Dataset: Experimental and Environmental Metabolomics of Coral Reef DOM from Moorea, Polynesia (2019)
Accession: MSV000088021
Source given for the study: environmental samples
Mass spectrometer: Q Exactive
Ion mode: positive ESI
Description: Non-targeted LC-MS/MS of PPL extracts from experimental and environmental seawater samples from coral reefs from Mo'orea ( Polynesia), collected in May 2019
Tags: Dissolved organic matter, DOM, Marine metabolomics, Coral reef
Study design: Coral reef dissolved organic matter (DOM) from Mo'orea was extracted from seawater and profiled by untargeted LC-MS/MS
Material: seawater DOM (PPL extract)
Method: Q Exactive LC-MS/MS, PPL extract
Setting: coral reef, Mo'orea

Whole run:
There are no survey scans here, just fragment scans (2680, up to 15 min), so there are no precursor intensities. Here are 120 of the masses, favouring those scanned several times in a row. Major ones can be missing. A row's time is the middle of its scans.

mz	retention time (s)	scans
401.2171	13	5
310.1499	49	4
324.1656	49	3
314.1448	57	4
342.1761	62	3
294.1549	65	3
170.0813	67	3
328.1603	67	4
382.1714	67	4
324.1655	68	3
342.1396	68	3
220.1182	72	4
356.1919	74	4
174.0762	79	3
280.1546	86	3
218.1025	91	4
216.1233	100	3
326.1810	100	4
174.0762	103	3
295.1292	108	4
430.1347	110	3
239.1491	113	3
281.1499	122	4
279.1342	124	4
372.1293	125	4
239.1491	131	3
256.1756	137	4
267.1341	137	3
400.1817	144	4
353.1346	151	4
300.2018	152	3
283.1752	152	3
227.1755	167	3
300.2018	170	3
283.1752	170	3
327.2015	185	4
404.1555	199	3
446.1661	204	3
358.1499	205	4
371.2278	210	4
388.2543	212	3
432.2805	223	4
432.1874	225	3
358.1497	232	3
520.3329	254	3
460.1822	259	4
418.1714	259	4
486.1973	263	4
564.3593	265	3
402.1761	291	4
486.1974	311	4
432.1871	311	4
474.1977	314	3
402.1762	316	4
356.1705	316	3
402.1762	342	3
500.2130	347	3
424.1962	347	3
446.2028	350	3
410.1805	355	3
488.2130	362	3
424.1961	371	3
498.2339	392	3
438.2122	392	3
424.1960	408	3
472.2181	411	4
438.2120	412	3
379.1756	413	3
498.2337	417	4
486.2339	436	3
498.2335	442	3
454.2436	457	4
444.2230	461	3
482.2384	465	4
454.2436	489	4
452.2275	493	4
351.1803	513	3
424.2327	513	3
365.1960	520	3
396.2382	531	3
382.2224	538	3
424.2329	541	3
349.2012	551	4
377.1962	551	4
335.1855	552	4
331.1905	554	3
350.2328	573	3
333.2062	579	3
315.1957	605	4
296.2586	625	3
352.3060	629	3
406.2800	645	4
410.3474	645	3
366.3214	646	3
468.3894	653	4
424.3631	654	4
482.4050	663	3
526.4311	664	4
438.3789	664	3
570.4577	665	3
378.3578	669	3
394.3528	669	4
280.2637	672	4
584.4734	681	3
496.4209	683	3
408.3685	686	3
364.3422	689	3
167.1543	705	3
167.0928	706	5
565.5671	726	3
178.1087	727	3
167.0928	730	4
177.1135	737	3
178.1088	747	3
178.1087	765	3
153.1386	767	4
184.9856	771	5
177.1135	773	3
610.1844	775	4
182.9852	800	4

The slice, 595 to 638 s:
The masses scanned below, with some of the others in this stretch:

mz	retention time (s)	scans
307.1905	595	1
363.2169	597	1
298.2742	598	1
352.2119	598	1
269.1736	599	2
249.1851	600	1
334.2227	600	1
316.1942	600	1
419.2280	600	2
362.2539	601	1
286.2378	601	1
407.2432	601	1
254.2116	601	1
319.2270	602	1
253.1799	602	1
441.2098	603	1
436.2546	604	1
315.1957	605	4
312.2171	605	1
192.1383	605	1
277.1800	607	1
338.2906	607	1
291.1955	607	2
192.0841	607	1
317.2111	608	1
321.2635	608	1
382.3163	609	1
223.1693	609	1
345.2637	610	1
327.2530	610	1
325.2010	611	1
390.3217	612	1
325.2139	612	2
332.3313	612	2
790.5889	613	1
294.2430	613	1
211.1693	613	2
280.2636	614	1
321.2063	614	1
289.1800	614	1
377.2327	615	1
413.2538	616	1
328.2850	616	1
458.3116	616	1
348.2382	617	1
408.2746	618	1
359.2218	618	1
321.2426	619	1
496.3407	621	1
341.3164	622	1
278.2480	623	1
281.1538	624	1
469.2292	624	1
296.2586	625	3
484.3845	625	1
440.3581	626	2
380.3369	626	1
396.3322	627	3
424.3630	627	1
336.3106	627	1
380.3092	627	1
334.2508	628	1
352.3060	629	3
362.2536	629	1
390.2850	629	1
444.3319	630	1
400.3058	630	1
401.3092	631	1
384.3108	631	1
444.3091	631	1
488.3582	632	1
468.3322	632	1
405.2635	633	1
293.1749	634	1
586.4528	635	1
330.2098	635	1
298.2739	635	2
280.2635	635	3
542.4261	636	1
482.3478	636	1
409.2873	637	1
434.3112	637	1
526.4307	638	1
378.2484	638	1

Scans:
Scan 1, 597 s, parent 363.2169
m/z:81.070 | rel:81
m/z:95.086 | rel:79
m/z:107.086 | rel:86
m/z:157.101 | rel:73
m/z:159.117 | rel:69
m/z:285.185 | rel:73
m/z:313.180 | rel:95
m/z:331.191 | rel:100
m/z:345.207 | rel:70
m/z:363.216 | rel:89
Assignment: Composition C21H31O5+; not identified further.
Possible structures for C21H30O5 [M+H]+ (probability): COC1C=C(CCC2(C)C(C)CCC3(C)C(C(=O)O)=CCCC32)C(=O)O1 (6%) | COC1CC2C3(C)CCC(OC3=O)C2(C)C23CCC(C(C)C)(C=C12)OO3 (4%) | none of these (90%)
Fragment ions: 81.070 C6H9+ | 95.086 C7H11+ | 107.086 C8H11+ | 157.101 C12H13+ | 159.117 C12H15+ | 285.185 C19H25O2+ (loss of C2H6O3) | 313.180 C20H25O3+ | 331.191 C20H27O4+ (loss of CH4O) | 345.207 C21H29O4+ (loss of H2O) | 363.216 C21H31O5+ precursor

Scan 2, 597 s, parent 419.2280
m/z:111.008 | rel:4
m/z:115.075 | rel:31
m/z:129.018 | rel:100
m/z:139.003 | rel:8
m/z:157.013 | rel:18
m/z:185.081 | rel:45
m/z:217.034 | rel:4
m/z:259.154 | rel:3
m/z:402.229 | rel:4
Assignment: Likely formula C20H34O9 ([M+H]+, ion C20H35O9+). Class: Carboxylic acids and derivatives.
Possible structures for C20H34O9 [M+H]+ (probability): CCCCOC(=O)COC(=O)CC(O)(CC(=O)OCCCC)C(=O)OCCCC (9%) | CCCCOC(=O)COC(=O)C(O)(CC(=O)OCCCC)CC(=O)OCCCC (7%) | none of these (84%)
Fragment ions: 115.075 C6H11O2+ | 129.018 C5H5O4+ | 157.013 C6H5O5+ | 185.081 C9H13O4+

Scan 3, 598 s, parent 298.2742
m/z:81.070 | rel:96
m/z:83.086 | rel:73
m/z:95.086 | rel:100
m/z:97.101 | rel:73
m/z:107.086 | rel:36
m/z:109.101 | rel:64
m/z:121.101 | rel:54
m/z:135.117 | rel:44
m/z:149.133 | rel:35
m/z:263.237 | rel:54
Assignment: Composition C18H36NO2+; not identified further. Class: Fatty Acyls.
Fragment ions: 81.070 C6H9+ | 83.086 C6H11+ | 95.086 C7H11+ | 97.101 C7H13+ | 107.086 C8H11+ | 109.101 C8H13+ | 121.101 C9H13+ | 135.117 C10H15+ | 149.133 C11H17+ | 263.237 C18H31O+ (loss of H2O + NH3)

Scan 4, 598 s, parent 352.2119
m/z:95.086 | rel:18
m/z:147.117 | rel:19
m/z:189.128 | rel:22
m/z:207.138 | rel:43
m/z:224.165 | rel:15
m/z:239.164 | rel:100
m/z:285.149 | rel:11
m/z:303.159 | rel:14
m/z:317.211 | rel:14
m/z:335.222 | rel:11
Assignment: Likely formula C19H26O5 ([M+NH4]+, ion C19H30NO5+).
Fragment ions: 95.086 C7H11+ | 147.117 C11H15+ | 189.128 C13H17O+ | 207.138 C13H19O2+ | 224.165 C13H22NO2+ | 239.164 C14H23O3+ | 285.149 C18H21O3+ | 303.159 C18H23O4+

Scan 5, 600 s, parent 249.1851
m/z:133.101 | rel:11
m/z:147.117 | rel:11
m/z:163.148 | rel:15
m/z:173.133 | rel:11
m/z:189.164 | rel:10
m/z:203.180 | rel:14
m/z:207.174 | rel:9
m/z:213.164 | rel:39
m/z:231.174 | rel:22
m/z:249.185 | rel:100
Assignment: Composition C16H25O2+; not identified further.
Fragment ions: 133.101 C10H13+ | 147.117 C11H15+ | 163.148 C12H19+ (loss of C4H6O2) | 173.133 C13H17+ (loss of C3H8O2) | 189.164 C14H21+ (loss of C2H4O2) | 203.180 C15H23+ (loss of CH2O2) | 207.174 C14H23O+ (loss of C2H2O) | 213.164 C16H21+ (loss of 2 H2O) | 231.174 C16H23O+ (loss of H2O) | 249.185 C16H25O2+ precursor

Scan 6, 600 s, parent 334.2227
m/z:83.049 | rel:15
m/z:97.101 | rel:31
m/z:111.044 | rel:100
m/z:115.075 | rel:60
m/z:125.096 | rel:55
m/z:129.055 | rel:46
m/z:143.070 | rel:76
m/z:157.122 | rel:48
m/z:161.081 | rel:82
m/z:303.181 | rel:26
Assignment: Likely formula C16H28O6 ([M+NH4]+, ion C16H32NO6+). Class: Fatty Acyls.
Fragment ions: 83.049 C5H7O+ | 97.101 C7H13+ | 111.044 C6H7O2+ | 115.075 C6H11O2+ | 125.096 C8H13O+ | 129.055 C6H9O3+ | 143.070 C7H11O3+ | 157.122 C9H17O2+ | 161.081 C7H13O4+ | 303.181 C15H27O6+ (loss of CH5N)

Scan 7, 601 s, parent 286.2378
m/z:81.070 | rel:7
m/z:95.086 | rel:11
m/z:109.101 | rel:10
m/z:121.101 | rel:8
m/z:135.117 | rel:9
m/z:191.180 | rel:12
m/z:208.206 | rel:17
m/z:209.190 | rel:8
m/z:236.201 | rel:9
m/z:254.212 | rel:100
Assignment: Likely formula C16H31NO3 ([M+H]+, ion C16H32NO3+).
Fragment ions: 81.070 C6H9+ | 95.086 C7H11+ | 109.101 C8H13+ | 121.101 C9H13+ | 135.117 C10H15+ | 191.180 C14H23+ | 208.206 C14H26N+ (loss of C2H6O3) | 209.190 C14H25O+ (loss of C2H7NO2) | 236.201 C15H26NO+ | 254.212 C15H28NO2+ (loss of CH4O)

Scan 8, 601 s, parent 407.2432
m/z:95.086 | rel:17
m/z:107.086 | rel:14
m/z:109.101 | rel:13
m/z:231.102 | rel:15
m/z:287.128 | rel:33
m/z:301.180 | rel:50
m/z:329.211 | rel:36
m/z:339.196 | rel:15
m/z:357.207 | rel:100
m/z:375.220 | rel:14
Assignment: Likely formula C23H34O6 ([M+H]+, ion C23H35O6+).
Fragment ions: 95.086 C7H11+ | 107.086 C8H11+ | 109.101 C8H13+ | 231.102 C14H15O3+ | 301.180 C19H25O3+ | 329.211 C21H29O3+ (loss of C2H6O3) | 339.196 C22H27O3+ | 357.207 C22H29O4+

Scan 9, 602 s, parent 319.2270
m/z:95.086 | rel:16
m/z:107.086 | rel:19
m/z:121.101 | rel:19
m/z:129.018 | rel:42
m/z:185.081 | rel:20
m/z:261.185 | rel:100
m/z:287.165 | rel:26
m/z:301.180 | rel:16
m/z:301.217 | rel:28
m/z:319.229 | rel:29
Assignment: Composition C20H31O3+; not identified further.
Fragment ions: 95.086 C7H11+ | 107.086 C8H11+ | 121.101 C9H13+ | 261.185 C17H25O2+ (loss of C3H6O) | 301.217 C20H29O2+ (loss of H2O) | 319.229 C20H31O3+ precursor

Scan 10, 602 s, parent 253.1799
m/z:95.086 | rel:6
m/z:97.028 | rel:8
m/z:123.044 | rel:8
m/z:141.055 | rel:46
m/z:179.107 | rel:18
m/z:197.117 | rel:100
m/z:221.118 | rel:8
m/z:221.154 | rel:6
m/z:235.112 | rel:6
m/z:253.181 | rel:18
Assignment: Composition C15H25O3+; not identified further.
Fragment ions: 95.086 C7H11+ | 97.028 C5H5O2+ | 123.044 C7H7O2+ | 141.055 C7H9O3+ | 179.107 C11H15O2+ (loss of C4H10O) | 197.117 C11H17O3+ (loss of C4H8) | 221.154 C14H21O2+ (loss of CH4O) | 253.181 C15H25O3+ precursor

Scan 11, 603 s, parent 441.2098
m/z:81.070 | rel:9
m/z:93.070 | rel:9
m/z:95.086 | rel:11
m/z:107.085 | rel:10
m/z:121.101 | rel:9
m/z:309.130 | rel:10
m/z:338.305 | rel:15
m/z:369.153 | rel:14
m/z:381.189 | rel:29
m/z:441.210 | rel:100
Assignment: Elutes with scan 2, and the two masses fit one molecule, C20H34O9, as [M+H]+ there and [M+Na]+ here. That would make the ion C20H34NaO9+.
Fragment ions: 81.070 C6H9+ | 93.070 C7H9+ | 95.086 C7H11+ | 107.085 C8H11+ | 121.101 C9H13+ | 369.153 C16H26NaO8+ (loss of C4H8O) | 381.189 C18H30NaO7+ (loss of C2H4O2) | 441.210 C20H34NaO9+ precursor

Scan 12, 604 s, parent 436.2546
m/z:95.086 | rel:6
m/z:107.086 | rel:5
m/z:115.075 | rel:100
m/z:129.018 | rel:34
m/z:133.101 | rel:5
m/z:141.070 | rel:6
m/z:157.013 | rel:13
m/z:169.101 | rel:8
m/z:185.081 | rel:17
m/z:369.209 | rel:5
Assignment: Appears at about the same time as scan 2, and the two masses fit one molecule, C20H34O9, as [M+H]+ there and [M+NH4]+ here. Tentatively CCCCOC(=O)COC(=O)CC(O)(CC(=O)OCCCC)C(=O)OCCCC or a related isomer (C20H34O9, [M+NH4]+). Class: Carboxylic acids and derivatives.
Fragment ions: 95.086 C7H11+ | 107.086 C8H11+ | 115.075 C6H11O2+ | 129.018 C5H5O4+ | 133.101 C10H13+ | 141.070 C11H9+ | 157.013 C6H5O5+ | 169.101 C13H13+ | 185.081 C9H13O4+

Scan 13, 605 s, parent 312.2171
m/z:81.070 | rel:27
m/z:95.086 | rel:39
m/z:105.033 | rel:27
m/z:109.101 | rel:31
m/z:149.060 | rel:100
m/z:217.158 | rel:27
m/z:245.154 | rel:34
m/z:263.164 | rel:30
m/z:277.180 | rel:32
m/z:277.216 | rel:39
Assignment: Likely formula C17H26O4 ([M+NH4]+, ion C17H30NO4+).
Fragment ions: 81.070 C6H9+ | 95.086 C7H11+ | 105.033 C7H5O+ | 109.101 C8H13+ | 149.060 C9H9O2+ | 217.158 C15H21O+ | 245.154 C16H21O2+ | 263.164 C16H23O3+ | 277.180 C17H25O3+ (loss of H2O + NH3)

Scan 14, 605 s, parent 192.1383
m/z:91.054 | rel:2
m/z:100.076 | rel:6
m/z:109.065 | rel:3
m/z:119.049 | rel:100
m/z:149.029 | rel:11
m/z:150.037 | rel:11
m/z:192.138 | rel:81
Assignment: Composition C12H18NO+; not identified further. Class: Benzene and substituted derivatives. May be an in-source fragment.
Fragment ions: 100.076 C5H10NO+ (loss of C7H8) | 119.049 C8H7O+ (loss of C4H11N) | 192.138 C12H18NO+ precursor

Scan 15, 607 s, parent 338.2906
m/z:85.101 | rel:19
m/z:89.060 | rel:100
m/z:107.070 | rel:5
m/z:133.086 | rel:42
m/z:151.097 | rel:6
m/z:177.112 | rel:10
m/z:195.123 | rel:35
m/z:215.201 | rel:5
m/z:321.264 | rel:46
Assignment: Likely formula C17H36O5 ([M+NH4]+, ion C17H40NO5+). Class: Organooxygen compounds.
Possible structures for C17H36O5 [M+NH4]+ (probability): 2-[2-[2-(2-nonoxyethoxy)ethoxy]ethoxy]ethanol, CCCCCCCCCOCCOCCOCCOCCO (34%) | 2-[2-[2-[2-(7-methyloctoxy)ethoxy]ethoxy]ethoxy]ethanol, CC(C)CCCCCCOCCOCCOCCOCCO (6%) | none of these (60%)
Fragment ions: 85.101 C6H13+ | 107.070 C4H11O3+ | 151.097 C6H15O4+ | 195.123 C8H19O5+ | 321.264 C17H37O5+ (loss of NH3)

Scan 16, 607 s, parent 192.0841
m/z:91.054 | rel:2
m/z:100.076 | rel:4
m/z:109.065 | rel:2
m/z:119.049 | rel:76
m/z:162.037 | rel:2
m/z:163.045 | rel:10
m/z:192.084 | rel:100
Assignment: Ion formula probably C11H14NS+. The call may need more than this one scan.

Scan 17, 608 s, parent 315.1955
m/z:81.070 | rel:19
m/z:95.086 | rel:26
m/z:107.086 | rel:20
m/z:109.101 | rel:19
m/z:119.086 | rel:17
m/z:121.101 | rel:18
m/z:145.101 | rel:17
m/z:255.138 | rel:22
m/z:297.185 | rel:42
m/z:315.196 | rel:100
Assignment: Composition C20H27O3+; not identified further.
Fragment ions: 81.070 C6H9+ | 95.086 C7H11+ | 107.086 C8H11+ | 109.101 C8H13+ | 119.086 C9H11+ | 121.101 C9H13+ | 145.101 C11H13+ | 255.138 C17H19O2+ (loss of C3H8O) | 297.185 C20H25O2+ (loss of H2O) | 315.196 C20H27O3+ precursor

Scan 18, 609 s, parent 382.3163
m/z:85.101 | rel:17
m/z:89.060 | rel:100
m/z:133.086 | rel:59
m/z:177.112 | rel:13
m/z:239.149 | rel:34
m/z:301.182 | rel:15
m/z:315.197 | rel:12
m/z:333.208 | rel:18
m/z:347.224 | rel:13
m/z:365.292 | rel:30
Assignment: Likely formula C19H40O6 ([M+NH4]+, ion C19H44NO6+). Class: Organooxygen compounds.
Possible structures for C19H40O6 [M+NH4]+ (probability): 3,6,9,12,15-Pentaoxatetracosan-1-ol, CCCCCCCCCOCCOCCOCCOCCOCCO (17%) | none of these (83%)
Fragment ions: 85.101 C6H13+ | 89.060 C4H9O2+ | 133.086 C6H13O3+ | 177.112 C8H17O4+ | 239.149 C10H23O6+

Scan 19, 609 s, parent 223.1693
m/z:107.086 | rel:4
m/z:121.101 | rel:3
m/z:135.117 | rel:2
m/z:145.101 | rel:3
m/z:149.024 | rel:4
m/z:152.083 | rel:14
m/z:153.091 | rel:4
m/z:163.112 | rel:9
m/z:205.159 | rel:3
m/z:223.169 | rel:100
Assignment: Likely formula C14H22O2 ([M+H]+, ion C14H23O2+).
Fragment ions: 107.086 C8H11+ | 121.101 C9H13+ | 135.117 C10H15+ (loss of C4H8O2) | 145.101 C11H13+ | 152.083 C9H12O2+• | 153.091 C9H13O2+ (loss of C5H10) | 163.112 C11H15O+ (loss of C3H8O) | 205.159 C14H21O+ (loss of H2O) | 223.169 C14H23O2+ precursor

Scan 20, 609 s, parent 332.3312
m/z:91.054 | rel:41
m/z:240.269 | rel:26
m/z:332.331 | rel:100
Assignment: Composition C23H42N+; not identified further. Class: Benzene and substituted derivatives.
Fragment ions: 91.054 C7H7+ | 240.269 C16H34N+ (loss of C7H8) | 332.331 C23H42N+ precursor

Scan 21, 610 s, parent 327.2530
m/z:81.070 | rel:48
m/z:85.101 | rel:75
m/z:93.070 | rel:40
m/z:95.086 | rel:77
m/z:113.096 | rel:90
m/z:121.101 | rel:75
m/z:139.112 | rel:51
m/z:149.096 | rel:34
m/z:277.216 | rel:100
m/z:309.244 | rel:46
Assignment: Likely formula C19H34O4 ([M+H]+, ion C19H35O4+). Class: Fatty Acyls.
Fragment ions: 81.070 C6H9+ | 85.101 C6H13+ | 93.070 C7H9+ | 95.086 C7H11+ | 113.096 C7H13O+ | 121.101 C9H13+ | 139.112 C9H15O+ | 149.096 C10H13O+ | 277.216 C18H29O2+ | 309.244 C19H33O3+ (loss of H2O)

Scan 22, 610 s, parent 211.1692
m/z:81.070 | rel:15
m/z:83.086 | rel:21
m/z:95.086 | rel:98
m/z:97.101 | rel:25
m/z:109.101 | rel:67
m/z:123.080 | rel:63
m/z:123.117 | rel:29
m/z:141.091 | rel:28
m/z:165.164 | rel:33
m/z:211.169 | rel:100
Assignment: Likely formula C13H22O2 ([M+H]+, ion C13H23O2+).
Fragment ions: 81.070 C6H9+ | 83.086 C6H11+ | 95.086 C7H11+ | 97.101 C7H13+ | 109.101 C8H13+ | 123.080 C8H11O+ (loss of C5H12O) | 123.117 C9H15+ (loss of C4H8O2) | 141.091 C8H13O2+ (loss of C5H10) | 165.164 C12H21+ (loss of CH2O2) | 211.169 C13H23O2+ precursor

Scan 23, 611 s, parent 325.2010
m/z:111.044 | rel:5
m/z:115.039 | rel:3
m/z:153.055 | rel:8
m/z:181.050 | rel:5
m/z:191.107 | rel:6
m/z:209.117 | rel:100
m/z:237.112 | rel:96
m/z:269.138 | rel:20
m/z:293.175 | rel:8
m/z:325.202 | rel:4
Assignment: Ion formula probably C18H29O5+.
Fragment ions: 111.044 C6H7O2+ | 153.055 C8H9O3+ | 181.050 C9H9O4+ | 191.107 C12H15O2+ | 209.117 C12H17O3+ | 237.112 C13H17O4+ (loss of C5H12O) | 269.138 C14H21O5+ (loss of C4H8) | 293.175 C17H25O4+ (loss of CH4O) | 325.202 C18H29O5+ precursor

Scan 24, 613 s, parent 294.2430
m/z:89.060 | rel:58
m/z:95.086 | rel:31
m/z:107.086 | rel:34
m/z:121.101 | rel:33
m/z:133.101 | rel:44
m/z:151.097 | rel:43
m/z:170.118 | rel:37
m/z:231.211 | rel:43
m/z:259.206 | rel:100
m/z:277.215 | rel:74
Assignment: Composition C18H32NO2+; not identified further.
Fragment ions: 95.086 C7H11+ | 107.086 C8H11+ | 121.101 C9H13+ | 133.101 C10H13+ | 170.118 C9H16NO2+ | 231.211 C17H27+ (loss of CH5NO2) | 259.206 C18H27O+ (loss of H2O + NH3)

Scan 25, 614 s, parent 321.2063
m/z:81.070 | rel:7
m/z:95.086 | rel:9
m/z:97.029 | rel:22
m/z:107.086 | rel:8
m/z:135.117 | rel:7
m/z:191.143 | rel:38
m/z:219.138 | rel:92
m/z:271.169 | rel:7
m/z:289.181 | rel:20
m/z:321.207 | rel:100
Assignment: Composition C19H29O4+; not identified further.
Fragment ions: 81.070 C6H9+ | 95.086 C7H11+ | 97.029 C5H5O2+ | 107.086 C8H11+ | 135.117 C10H15+ | 191.143 C13H19O+ | 219.138 C14H19O2+ | 271.169 C18H23O2+ | 289.181 C18H25O3+ (loss of CH4O) | 321.207 C19H29O4+ precursor

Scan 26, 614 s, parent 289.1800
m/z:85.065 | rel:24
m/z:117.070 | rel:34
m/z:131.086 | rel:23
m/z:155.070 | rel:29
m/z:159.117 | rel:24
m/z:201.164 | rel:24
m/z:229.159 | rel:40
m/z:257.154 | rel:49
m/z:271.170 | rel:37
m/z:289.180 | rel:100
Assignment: Composition C18H25O3+; not identified further.
Fragment ions: 85.065 C5H9O+ | 117.070 C9H9+ | 131.086 C10H11+ | 155.070 C8H11O3+ | 159.117 C12H15+ | 201.164 C15H21+ (loss of C3H4O3) | 229.159 C16H21O+ (loss of C2H4O2) | 257.154 C17H21O2+ (loss of CH4O) | 271.170 C18H23O2+ (loss of H2O) | 289.180 C18H25O3+ precursor

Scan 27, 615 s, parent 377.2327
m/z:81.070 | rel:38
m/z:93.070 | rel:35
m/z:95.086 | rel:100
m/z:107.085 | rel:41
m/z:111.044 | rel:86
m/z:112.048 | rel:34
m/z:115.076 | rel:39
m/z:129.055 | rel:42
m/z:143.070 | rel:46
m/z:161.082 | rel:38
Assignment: Composition C22H33O5+; not identified further.
Fragment ions: 81.070 C6H9+ | 93.070 C7H9+ | 95.086 C7H11+ | 107.085 C8H11+ | 111.044 C6H7O2+ | 115.076 C6H11O2+ | 129.055 C6H9O3+ | 143.070 C7H11O3+ | 161.082 C7H13O4+

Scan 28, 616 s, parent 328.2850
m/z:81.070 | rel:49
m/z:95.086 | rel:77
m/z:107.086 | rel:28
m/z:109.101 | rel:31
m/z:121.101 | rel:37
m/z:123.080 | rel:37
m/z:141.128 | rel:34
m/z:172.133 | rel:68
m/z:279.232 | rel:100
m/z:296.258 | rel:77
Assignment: Composition C19H38NO3+; not identified further.
Fragment ions: 81.070 C6H9+ | 95.086 C7H11+ | 107.086 C8H11+ | 109.101 C8H13+ | 121.101 C9H13+ | 123.080 C8H11O+ | 141.128 C9H17O+ | 172.133 C9H18NO2+ | 279.232 C18H31O2+ | 296.258 C18H34NO2+ (loss of CH4O)

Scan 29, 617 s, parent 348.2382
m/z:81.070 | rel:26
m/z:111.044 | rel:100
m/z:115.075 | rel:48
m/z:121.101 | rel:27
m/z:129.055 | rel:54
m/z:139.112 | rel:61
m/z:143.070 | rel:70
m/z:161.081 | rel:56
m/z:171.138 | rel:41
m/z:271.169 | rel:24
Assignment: Likely formula C17H30O6 ([M+NH4]+, ion C17H34NO6+). Class: Fatty Acyls.
Fragment ions: 81.070 C6H9+ | 111.044 C6H7O2+ | 115.075 C6H11O2+ | 121.101 C9H13+ | 129.055 C6H9O3+ | 139.112 C9H15O+ | 143.070 C7H11O3+ | 161.081 C7H13O4+ | 171.138 C10H19O2+

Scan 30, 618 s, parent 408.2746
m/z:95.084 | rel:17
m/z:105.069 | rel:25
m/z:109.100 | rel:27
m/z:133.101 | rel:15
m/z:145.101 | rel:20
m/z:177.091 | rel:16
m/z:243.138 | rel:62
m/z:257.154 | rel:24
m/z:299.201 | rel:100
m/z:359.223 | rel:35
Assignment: Likely formula C23H34O5 ([M+NH4]+, ion C23H38NO5+).
Fragment ions: 133.101 C10H13+ | 145.101 C11H13+ | 177.091 C11H13O2+ | 299.201 C20H27O2+ | 359.223 C22H31O4+

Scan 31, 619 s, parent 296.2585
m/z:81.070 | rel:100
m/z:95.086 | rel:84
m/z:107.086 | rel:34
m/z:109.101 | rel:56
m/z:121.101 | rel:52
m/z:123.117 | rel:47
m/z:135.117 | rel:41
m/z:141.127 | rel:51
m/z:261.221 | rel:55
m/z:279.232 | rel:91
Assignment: Composition C18H34NO2+; not identified further.
Fragment ions: 81.070 C6H9+ | 95.086 C7H11+ | 107.086 C8H11+ | 109.101 C8H13+ | 121.101 C9H13+ | 123.117 C9H15+ | 135.117 C10H15+ | 141.127 C9H17O+ | 261.221 C18H29O+ (loss of H2O + NH3) | 279.232 C18H31O2+ (loss of NH3)

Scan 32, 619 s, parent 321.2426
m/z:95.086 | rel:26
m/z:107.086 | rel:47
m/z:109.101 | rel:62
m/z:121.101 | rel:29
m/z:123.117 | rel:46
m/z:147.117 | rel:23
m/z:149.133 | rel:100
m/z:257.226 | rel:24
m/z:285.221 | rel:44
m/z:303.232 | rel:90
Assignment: Composition C20H33O3+; not identified further. Class: Prenol lipids.
Fragment ions: 95.086 C7H11+ | 107.086 C8H11+ | 109.101 C8H13+ | 121.101 C9H13+ | 123.117 C9H15+ | 147.117 C11H15+ | 149.133 C11H17+ | 257.226 C19H29+ (loss of CH2O2 + H2O) | 285.221 C20H29O+ (loss of 2 H2O) | 303.232 C20H31O2+ (loss of H2O)

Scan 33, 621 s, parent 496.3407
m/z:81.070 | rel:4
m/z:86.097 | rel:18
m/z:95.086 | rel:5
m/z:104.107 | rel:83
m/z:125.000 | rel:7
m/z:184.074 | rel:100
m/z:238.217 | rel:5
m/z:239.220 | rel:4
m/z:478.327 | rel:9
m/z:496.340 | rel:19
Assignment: Lipid: LPC 16:0 (C24H50NO7P, [M+H]+).
Fragment ions: 81.070 C6H9+ | 86.097 C5H12N+ | 95.086 C7H11+ | 104.107 C5H14NO+ | 125.000 C2H6O4P+ | 184.074 C5H15NO4P+ | 238.217 C15H28NO+ | 496.340 C24H51NO7P+ precursor

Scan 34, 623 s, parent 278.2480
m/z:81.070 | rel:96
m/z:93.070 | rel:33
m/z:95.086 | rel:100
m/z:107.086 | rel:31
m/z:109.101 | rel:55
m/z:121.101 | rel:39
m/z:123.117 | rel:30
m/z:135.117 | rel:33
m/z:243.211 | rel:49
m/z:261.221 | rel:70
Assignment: Composition C18H32NO+; not identified further.
Fragment ions: 81.070 C6H9+ | 93.070 C7H9+ | 95.086 C7H11+ | 107.086 C8H11+ | 109.101 C8H13+ | 121.101 C9H13+ | 123.117 C9H15+ | 135.117 C10H15+ | 243.211 C18H27+ (loss of H2O + NH3) | 261.221 C18H29O+ (loss of NH3)

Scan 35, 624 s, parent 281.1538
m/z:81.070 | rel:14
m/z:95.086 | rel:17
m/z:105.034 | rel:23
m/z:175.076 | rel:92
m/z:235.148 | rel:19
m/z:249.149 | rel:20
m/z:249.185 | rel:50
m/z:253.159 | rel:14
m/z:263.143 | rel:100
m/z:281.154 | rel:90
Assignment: Likely formula C19H20O2 ([M+H]+, ion C19H21O2+).
Fragment ions: 81.070 C6H9+ | 95.086 C7H11+ | 105.034 C7H5O+ | 175.076 C11H11O2+ | 235.148 C18H19+ (loss of CH2O2) | 253.159 C18H21O+ (loss of CO) | 263.143 C19H19O+ (loss of H2O) | 281.154 C19H21O2+ precursor

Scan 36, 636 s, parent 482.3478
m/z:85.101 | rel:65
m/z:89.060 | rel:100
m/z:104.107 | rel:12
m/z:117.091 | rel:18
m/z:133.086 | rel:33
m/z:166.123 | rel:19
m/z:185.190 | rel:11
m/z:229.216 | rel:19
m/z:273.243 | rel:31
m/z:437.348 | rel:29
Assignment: Composition C27H48NO6+; not identified further. This scan alone may not settle the call.
Fragment ions: 85.101 C6H13+ | 104.107 C5H14NO+ | 117.091 C6H13O2+ | 166.123 C10H16NO+ | 185.190 C12H25O+ | 229.216 C14H29O2+ | 273.243 C16H33O3+

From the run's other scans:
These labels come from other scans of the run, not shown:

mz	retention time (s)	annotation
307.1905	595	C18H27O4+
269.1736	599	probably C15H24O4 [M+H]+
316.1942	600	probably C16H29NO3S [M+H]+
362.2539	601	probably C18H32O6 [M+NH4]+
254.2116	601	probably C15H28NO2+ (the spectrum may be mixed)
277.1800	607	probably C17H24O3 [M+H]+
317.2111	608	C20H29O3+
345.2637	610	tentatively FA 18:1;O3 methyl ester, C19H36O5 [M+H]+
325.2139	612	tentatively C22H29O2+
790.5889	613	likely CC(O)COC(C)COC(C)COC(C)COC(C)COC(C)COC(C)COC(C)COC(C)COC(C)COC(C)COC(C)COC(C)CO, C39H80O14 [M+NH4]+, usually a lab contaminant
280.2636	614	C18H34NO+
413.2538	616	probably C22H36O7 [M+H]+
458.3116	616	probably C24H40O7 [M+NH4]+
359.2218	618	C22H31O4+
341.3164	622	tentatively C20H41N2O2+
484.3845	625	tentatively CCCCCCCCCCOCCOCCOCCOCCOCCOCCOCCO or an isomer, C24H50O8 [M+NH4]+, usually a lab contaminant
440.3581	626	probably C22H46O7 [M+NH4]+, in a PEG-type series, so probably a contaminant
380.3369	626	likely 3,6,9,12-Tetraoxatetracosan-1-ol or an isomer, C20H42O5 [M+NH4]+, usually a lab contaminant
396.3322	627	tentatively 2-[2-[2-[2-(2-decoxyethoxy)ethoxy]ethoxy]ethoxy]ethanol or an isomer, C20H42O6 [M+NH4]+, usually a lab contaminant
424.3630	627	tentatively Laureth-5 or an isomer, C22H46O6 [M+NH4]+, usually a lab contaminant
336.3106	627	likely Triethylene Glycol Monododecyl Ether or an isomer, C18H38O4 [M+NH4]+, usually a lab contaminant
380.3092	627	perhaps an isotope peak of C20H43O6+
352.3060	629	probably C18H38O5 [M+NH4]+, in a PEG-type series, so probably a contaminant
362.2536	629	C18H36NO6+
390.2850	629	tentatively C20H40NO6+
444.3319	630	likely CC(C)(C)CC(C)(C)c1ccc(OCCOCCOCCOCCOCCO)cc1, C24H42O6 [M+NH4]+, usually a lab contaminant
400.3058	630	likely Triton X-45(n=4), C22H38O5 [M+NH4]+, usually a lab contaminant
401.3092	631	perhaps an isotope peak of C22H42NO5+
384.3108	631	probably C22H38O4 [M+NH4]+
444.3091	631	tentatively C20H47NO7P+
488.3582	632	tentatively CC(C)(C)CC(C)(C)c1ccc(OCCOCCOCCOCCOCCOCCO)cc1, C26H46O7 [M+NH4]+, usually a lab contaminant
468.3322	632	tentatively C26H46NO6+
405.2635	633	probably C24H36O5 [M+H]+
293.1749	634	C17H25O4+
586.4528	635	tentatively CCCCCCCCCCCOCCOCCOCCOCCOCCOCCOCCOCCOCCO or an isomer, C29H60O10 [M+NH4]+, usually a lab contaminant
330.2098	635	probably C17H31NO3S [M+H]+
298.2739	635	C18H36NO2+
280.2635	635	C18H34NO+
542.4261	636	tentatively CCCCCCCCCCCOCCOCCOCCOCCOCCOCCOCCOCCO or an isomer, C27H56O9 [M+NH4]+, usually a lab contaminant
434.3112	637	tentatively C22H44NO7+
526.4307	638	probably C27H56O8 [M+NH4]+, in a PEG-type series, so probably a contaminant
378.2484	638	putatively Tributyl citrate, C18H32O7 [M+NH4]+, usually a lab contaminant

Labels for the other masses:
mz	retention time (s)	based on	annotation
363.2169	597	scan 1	C21H31O5+
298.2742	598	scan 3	C18H36NO2+
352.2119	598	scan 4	probably C19H26O5 [M+NH4]+
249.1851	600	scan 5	C16H25O2+
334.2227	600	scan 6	probably C16H28O6 [M+NH4]+
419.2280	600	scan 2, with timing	probably [M+H]+ of the molecule that gives 436.2546 (C20H34O9), usually a lab contaminant
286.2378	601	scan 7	probably C16H31NO3 [M+H]+
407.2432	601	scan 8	probably C23H34O6 [M+H]+
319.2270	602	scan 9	C20H31O3+
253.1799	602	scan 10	C15H25O3+
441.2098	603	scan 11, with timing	probably [M+Na]+ of the molecule that gives 436.2546 (C20H34O9), usually a lab contaminant
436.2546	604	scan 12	tentatively CCCCOC(=O)COC(=O)CC(O)(CC(=O)OCCCC)C(=O)OCCCC or an isomer, C20H34O9 [M+NH4]+, usually a lab contaminant
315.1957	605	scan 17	C20H27O3+
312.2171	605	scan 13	probably C17H26O4 [M+NH4]+
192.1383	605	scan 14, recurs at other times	C12H18NO+ (perhaps background, or a peak's tail)
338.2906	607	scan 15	probably C17H36O5 [M+NH4]+
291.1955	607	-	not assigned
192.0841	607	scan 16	tentatively C11H14NS+
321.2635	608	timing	probably [M+H]+ of the molecule that gives 338.2906 (C17H36O5)
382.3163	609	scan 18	probably C19H40O6 [M+NH4]+
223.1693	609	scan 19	probably C14H22O2 [M+H]+
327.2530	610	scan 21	probably C19H34O4 [M+H]+
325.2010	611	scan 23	tentatively C18H29O5+
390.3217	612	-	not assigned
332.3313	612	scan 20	C23H42N+
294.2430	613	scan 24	C18H32NO2+
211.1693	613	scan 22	probably C13H22O2 [M+H]+
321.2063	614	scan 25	C19H29O4+
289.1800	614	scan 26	C18H25O3+
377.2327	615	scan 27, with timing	probably [M+H-2H2O]+ of the molecule that gives 413.2538 (C22H36O7)
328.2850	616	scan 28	C19H38NO3+
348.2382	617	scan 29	probably C17H30O6 [M+NH4]+
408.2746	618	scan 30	probably C23H34O5 [M+NH4]+
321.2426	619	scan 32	C20H33O3+
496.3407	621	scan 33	LPC 16:0, C24H50NO7P [M+H]+
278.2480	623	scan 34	C18H32NO+
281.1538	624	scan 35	probably C19H20O2 [M+H]+
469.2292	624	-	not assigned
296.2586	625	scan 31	C18H34NO2+
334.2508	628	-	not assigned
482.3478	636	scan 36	probably C27H48NO6+
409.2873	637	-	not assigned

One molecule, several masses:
- At 604 s, 3 masses probably come from one molecule, tentatively CCCCOC(=O)COC(=O)CC(O)(CC(=O)OCCCC)C(=O)OCCCC or an isomer (C20H34O9), usually a lab contaminant: 436.2546 [M+NH4]+, 419.2280 [M+H]+ and 441.2098 [M+Na]+.
- At 607 s, 2 masses probably come from one molecule, C17H36O5: 338.2906 [M+NH4]+ and 321.2635 [M+H]+.
- At 616 s, 2 masses probably come from one molecule, C22H36O7: 413.2538 [M+H]+ and 377.2327 [M+H-2H2O]+.